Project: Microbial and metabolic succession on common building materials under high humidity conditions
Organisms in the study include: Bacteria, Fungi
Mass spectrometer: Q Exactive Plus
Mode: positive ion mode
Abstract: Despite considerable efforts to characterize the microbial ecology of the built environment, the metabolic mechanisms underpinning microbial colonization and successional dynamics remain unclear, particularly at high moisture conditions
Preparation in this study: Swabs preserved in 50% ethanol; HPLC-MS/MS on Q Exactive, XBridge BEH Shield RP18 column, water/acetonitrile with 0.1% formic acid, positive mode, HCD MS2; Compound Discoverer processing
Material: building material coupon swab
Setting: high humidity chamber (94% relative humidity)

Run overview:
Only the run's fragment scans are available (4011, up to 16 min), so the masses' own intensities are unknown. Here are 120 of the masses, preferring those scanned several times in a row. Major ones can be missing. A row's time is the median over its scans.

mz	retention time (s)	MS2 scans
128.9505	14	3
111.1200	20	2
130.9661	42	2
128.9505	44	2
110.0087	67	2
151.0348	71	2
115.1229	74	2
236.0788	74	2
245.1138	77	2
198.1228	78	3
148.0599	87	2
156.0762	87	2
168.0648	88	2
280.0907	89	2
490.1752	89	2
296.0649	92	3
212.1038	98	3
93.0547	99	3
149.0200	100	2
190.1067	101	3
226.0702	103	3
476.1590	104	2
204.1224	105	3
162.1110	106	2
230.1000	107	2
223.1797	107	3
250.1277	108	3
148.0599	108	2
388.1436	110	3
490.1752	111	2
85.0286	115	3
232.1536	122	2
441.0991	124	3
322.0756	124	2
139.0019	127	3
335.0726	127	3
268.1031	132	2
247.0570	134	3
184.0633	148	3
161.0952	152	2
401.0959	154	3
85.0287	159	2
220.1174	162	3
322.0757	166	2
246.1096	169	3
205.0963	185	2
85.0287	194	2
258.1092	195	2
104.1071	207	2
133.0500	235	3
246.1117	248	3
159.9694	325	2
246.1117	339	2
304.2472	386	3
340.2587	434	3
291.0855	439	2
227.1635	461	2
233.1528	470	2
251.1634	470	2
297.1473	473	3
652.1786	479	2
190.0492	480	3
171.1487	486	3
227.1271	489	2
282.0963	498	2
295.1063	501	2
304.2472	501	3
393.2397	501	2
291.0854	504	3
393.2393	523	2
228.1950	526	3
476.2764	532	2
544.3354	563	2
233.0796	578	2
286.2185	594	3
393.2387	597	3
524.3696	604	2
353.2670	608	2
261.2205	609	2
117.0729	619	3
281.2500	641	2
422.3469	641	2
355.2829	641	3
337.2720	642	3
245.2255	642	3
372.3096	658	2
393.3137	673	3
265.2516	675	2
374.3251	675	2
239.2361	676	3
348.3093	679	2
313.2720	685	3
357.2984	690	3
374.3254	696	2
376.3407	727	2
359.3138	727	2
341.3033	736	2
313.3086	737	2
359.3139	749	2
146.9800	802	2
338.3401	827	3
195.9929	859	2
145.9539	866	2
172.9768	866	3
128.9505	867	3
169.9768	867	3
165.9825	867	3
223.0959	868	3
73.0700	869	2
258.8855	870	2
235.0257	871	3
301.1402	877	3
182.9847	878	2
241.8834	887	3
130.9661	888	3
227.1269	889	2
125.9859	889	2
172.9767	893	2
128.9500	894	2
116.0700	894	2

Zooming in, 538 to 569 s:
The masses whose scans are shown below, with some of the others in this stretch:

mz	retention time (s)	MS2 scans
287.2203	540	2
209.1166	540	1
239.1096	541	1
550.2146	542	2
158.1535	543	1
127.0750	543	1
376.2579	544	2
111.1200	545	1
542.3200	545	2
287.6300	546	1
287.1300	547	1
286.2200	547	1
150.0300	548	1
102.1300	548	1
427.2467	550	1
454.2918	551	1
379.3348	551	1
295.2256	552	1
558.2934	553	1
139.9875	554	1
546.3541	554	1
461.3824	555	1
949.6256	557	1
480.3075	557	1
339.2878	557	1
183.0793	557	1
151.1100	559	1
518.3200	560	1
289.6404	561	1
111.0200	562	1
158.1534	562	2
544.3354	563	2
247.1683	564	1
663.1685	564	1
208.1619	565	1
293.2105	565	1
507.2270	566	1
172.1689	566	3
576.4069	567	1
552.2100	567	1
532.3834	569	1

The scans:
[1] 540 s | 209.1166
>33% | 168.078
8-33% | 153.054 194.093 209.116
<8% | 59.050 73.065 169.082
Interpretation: Assigned product ions: 73.065 C4H9O+, 59.050 C3H7O+. C12H17O3+; most likely C12H16O3 as [M+H]+. No structure assigned. Likely class: Phenol ethers.
Structure candidates for C12H16O3 [M+H]+, most likely first: Elemicin, C=CCc1cc(OC)c(OC)c(OC)c1 50%; gamma-Asarone, C=CCc1cc(OC)c(OC)cc1OC 22%; something else 28%

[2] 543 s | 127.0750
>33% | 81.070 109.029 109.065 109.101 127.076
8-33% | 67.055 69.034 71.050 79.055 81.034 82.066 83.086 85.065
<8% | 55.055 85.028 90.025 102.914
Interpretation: Fragment formulas: 109.065 C7H9O+, 81.070 C6H9+, 79.055 C6H7+, 69.034 C4H5O+. C7H11O2+; most likely C7H10O2 as [M+H]+. No structure assigned.

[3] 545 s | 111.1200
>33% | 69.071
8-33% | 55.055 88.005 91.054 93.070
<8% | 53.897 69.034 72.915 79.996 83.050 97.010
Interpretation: Unknown.

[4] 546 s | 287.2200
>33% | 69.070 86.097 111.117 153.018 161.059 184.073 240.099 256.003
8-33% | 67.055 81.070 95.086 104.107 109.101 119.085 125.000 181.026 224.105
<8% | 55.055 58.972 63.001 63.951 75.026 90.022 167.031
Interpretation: By mass alone: 111.117 C8H15+, 86.097 C5H12N+, 81.070 C6H9+, 69.070 C5H9+, 67.055 C5H7+.

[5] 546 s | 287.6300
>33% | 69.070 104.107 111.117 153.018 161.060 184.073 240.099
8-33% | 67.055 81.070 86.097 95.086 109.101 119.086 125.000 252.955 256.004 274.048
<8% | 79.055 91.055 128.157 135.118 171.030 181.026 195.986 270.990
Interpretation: By mass alone: 86.097 C5H12N+, 81.070 C6H9+, 69.070 C5H9+, 67.055 C5H7+.

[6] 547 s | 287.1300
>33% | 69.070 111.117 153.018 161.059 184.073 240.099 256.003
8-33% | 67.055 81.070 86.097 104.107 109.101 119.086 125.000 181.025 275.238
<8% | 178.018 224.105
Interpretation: By mass alone: 111.117 C8H15+, 86.097 C5H12N+, 81.070 C6H9+, 69.070 C5H9+, 67.055 C5H7+.

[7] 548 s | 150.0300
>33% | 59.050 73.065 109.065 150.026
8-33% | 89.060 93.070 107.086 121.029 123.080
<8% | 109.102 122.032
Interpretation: Unknown.

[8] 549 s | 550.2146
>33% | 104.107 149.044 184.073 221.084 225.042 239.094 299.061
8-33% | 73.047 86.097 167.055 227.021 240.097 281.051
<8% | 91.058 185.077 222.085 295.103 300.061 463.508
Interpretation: By mass alone: 104.107 C5H14NO+, 86.097 C5H12N+. Possible markers: 104.107 (choline).

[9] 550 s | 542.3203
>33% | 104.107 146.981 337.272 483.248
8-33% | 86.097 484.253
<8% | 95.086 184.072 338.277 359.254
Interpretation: Assigned ions: 483.248 C23H41NaO7P+, 337.272 C19H38NaO3+, 146.981 C2H5NaO4P+, 104.107 C5H14NO+. C26H50NNaO7P+; most likely C26H50NO7P as [M+Na]+. No structure assigned.

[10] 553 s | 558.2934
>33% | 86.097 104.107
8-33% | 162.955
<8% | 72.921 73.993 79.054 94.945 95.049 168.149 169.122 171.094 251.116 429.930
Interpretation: Best ion formula, uncertain: C26H50KNO7P+. This ion alone may not settle the call.

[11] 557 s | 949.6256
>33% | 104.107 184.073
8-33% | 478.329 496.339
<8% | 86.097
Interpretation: By mass alone: 104.107 C5H14NO+, 86.097 C5H12N+. Possible markers: 104.107 (choline).

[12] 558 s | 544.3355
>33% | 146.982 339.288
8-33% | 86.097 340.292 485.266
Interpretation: Fragment formulas: 485.266 C23H43NaO7P+, 146.982 C2H5NaO4P+, 86.097 C5H12N+. Probably LPC 18:1, C26H52NO7P, as [M+Na]+.

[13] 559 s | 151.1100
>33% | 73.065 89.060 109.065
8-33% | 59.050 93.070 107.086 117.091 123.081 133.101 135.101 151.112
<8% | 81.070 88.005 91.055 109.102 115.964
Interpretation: Fragment formulas: 123.081 C8H11O+, 109.065 C7H9O+, 73.065 C4H9O+. C10H15O+; most likely C10H14O as [M+H]+. No structure assigned.
Structure candidates for C10H14O [M+H]+, most likely first: 2-Methyl-5-(prop-1-en-2-yl)cyclohex-3-enone, C=C(C)C1C=CC(C)C(=O)C1 43%; 1s-(-)-Verbenone, CC1=CC(=O)C2CC1C2(C)C 9%; Carvone, C=C(C)C1CC=C(C)C(=O)C1 4%; something else 44%

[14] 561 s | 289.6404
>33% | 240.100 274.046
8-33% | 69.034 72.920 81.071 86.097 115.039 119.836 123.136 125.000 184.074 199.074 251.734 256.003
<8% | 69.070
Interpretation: By mass alone: 86.097 C5H12N+, 81.071 C6H9+, 69.070 C5H9+, 69.034 C4H5O+.

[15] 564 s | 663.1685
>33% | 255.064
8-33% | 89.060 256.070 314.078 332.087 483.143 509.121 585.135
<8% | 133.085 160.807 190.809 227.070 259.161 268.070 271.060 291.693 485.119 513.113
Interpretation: Fragments: 509.121 C30H21O8+, 483.143 C29H23O7+, 271.060 C15H11O5+, 255.064 C15H11O4+, 227.070 C14H11O3+, 89.060 C4H9O2+. Best ion formula, uncertain: C34H31O14+.
Structure candidates for C34H30O14 [M+H]+, most likely first: Viriditoxin, COC(=O)CC1Cc2cc3c(-c4c(OC)cc(O)c5c(O)c6c(cc45)CC(CC(=O)OC)OC6=O)c(OC)cc(O)c3c(O)c2C(=O)O1 22%; something else 78%

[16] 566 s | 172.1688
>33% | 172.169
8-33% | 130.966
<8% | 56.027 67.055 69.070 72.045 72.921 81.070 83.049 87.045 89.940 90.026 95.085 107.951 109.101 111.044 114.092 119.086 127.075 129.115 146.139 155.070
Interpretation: Fragments: 109.101 C8H13+, 67.055 C5H7+. Best ion formula, uncertain: C10H22NO+.

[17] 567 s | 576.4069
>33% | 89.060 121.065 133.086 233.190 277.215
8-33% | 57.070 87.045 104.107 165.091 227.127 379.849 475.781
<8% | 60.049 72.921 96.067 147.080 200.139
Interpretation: Fragment formulas: 277.215 C18H29O2+, 233.190 C16H25O+, 133.086 C6H13O3+, 121.065 C8H9O+, 89.060 C4H9O2+, 57.070 C4H9+. [M+NH4]+ of C30H54O9; best candidate, uncertain: Anapoe-X-114, CC(C)(C)CC(C)(C)c1ccc(OCCOCCOCCOCCOCCOCCOCCOCCO)cc1.
Structure candidates for C30H54O9 [M+NH4]+, most likely first: Anapoe-X-114, CC(C)(C)CC(C)(C)c1ccc(OCCOCCOCCOCCOCCOCCOCCOCCO)cc1 50%; CCCCCCCCc1ccc(OCCOCCOCCOCCOCCOCCOCCOCCO)cc1 11%; something else 39%

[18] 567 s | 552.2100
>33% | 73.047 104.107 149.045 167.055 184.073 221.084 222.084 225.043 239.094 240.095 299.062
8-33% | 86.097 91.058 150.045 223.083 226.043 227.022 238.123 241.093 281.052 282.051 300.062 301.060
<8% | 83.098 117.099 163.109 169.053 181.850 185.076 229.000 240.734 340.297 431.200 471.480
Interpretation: By mass alone: 104.107 C5H14NO+, 86.097 C5H12N+. Possible markers: 104.107 (choline).

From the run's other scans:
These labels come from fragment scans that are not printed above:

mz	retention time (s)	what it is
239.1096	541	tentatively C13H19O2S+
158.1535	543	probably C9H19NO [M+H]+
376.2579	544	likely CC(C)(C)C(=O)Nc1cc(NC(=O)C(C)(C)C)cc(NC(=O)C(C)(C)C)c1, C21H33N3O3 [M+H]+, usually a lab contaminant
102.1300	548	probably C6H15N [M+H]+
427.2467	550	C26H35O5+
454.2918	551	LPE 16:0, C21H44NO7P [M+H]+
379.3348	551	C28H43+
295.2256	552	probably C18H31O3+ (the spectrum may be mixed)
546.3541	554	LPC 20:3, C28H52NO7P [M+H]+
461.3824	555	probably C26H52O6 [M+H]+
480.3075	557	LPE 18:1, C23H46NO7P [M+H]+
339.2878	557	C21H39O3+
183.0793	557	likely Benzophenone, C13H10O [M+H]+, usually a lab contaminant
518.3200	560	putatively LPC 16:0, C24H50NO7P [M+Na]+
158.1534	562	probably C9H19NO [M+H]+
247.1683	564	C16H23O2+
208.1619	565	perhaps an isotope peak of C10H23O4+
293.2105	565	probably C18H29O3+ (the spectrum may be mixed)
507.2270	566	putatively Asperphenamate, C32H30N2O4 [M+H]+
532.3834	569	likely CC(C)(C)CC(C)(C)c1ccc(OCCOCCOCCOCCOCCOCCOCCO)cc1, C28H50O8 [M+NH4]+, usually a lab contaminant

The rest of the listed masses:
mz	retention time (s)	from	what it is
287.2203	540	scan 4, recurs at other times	not assigned (perhaps background, or a peak's tail)
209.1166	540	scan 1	probably C12H16O3 [M+H]+
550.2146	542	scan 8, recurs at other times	not assigned (perhaps background, or a peak's tail)
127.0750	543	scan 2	probably C7H10O2 [M+H]+
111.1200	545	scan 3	not assigned
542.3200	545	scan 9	probably C26H50NO7P [M+Na]+
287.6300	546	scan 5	not assigned
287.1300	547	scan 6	not assigned
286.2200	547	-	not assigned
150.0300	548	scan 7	not assigned
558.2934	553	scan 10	tentatively C26H50KNO7P+
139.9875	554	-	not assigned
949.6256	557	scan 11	not assigned
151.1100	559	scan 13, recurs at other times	probably C10H14O [M+H]+ (perhaps background, or a peak's tail)
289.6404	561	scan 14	not assigned
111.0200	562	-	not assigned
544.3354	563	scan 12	likely LPC 18:1, C26H52NO7P [M+Na]+
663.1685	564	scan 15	tentatively C34H31O14+
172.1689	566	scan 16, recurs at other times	tentatively C10H22NO+ (perhaps background, or a peak's tail)
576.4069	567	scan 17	tentatively Anapoe-X-114, C30H54O9 [M+NH4]+, usually a lab contaminant
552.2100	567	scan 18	not assigned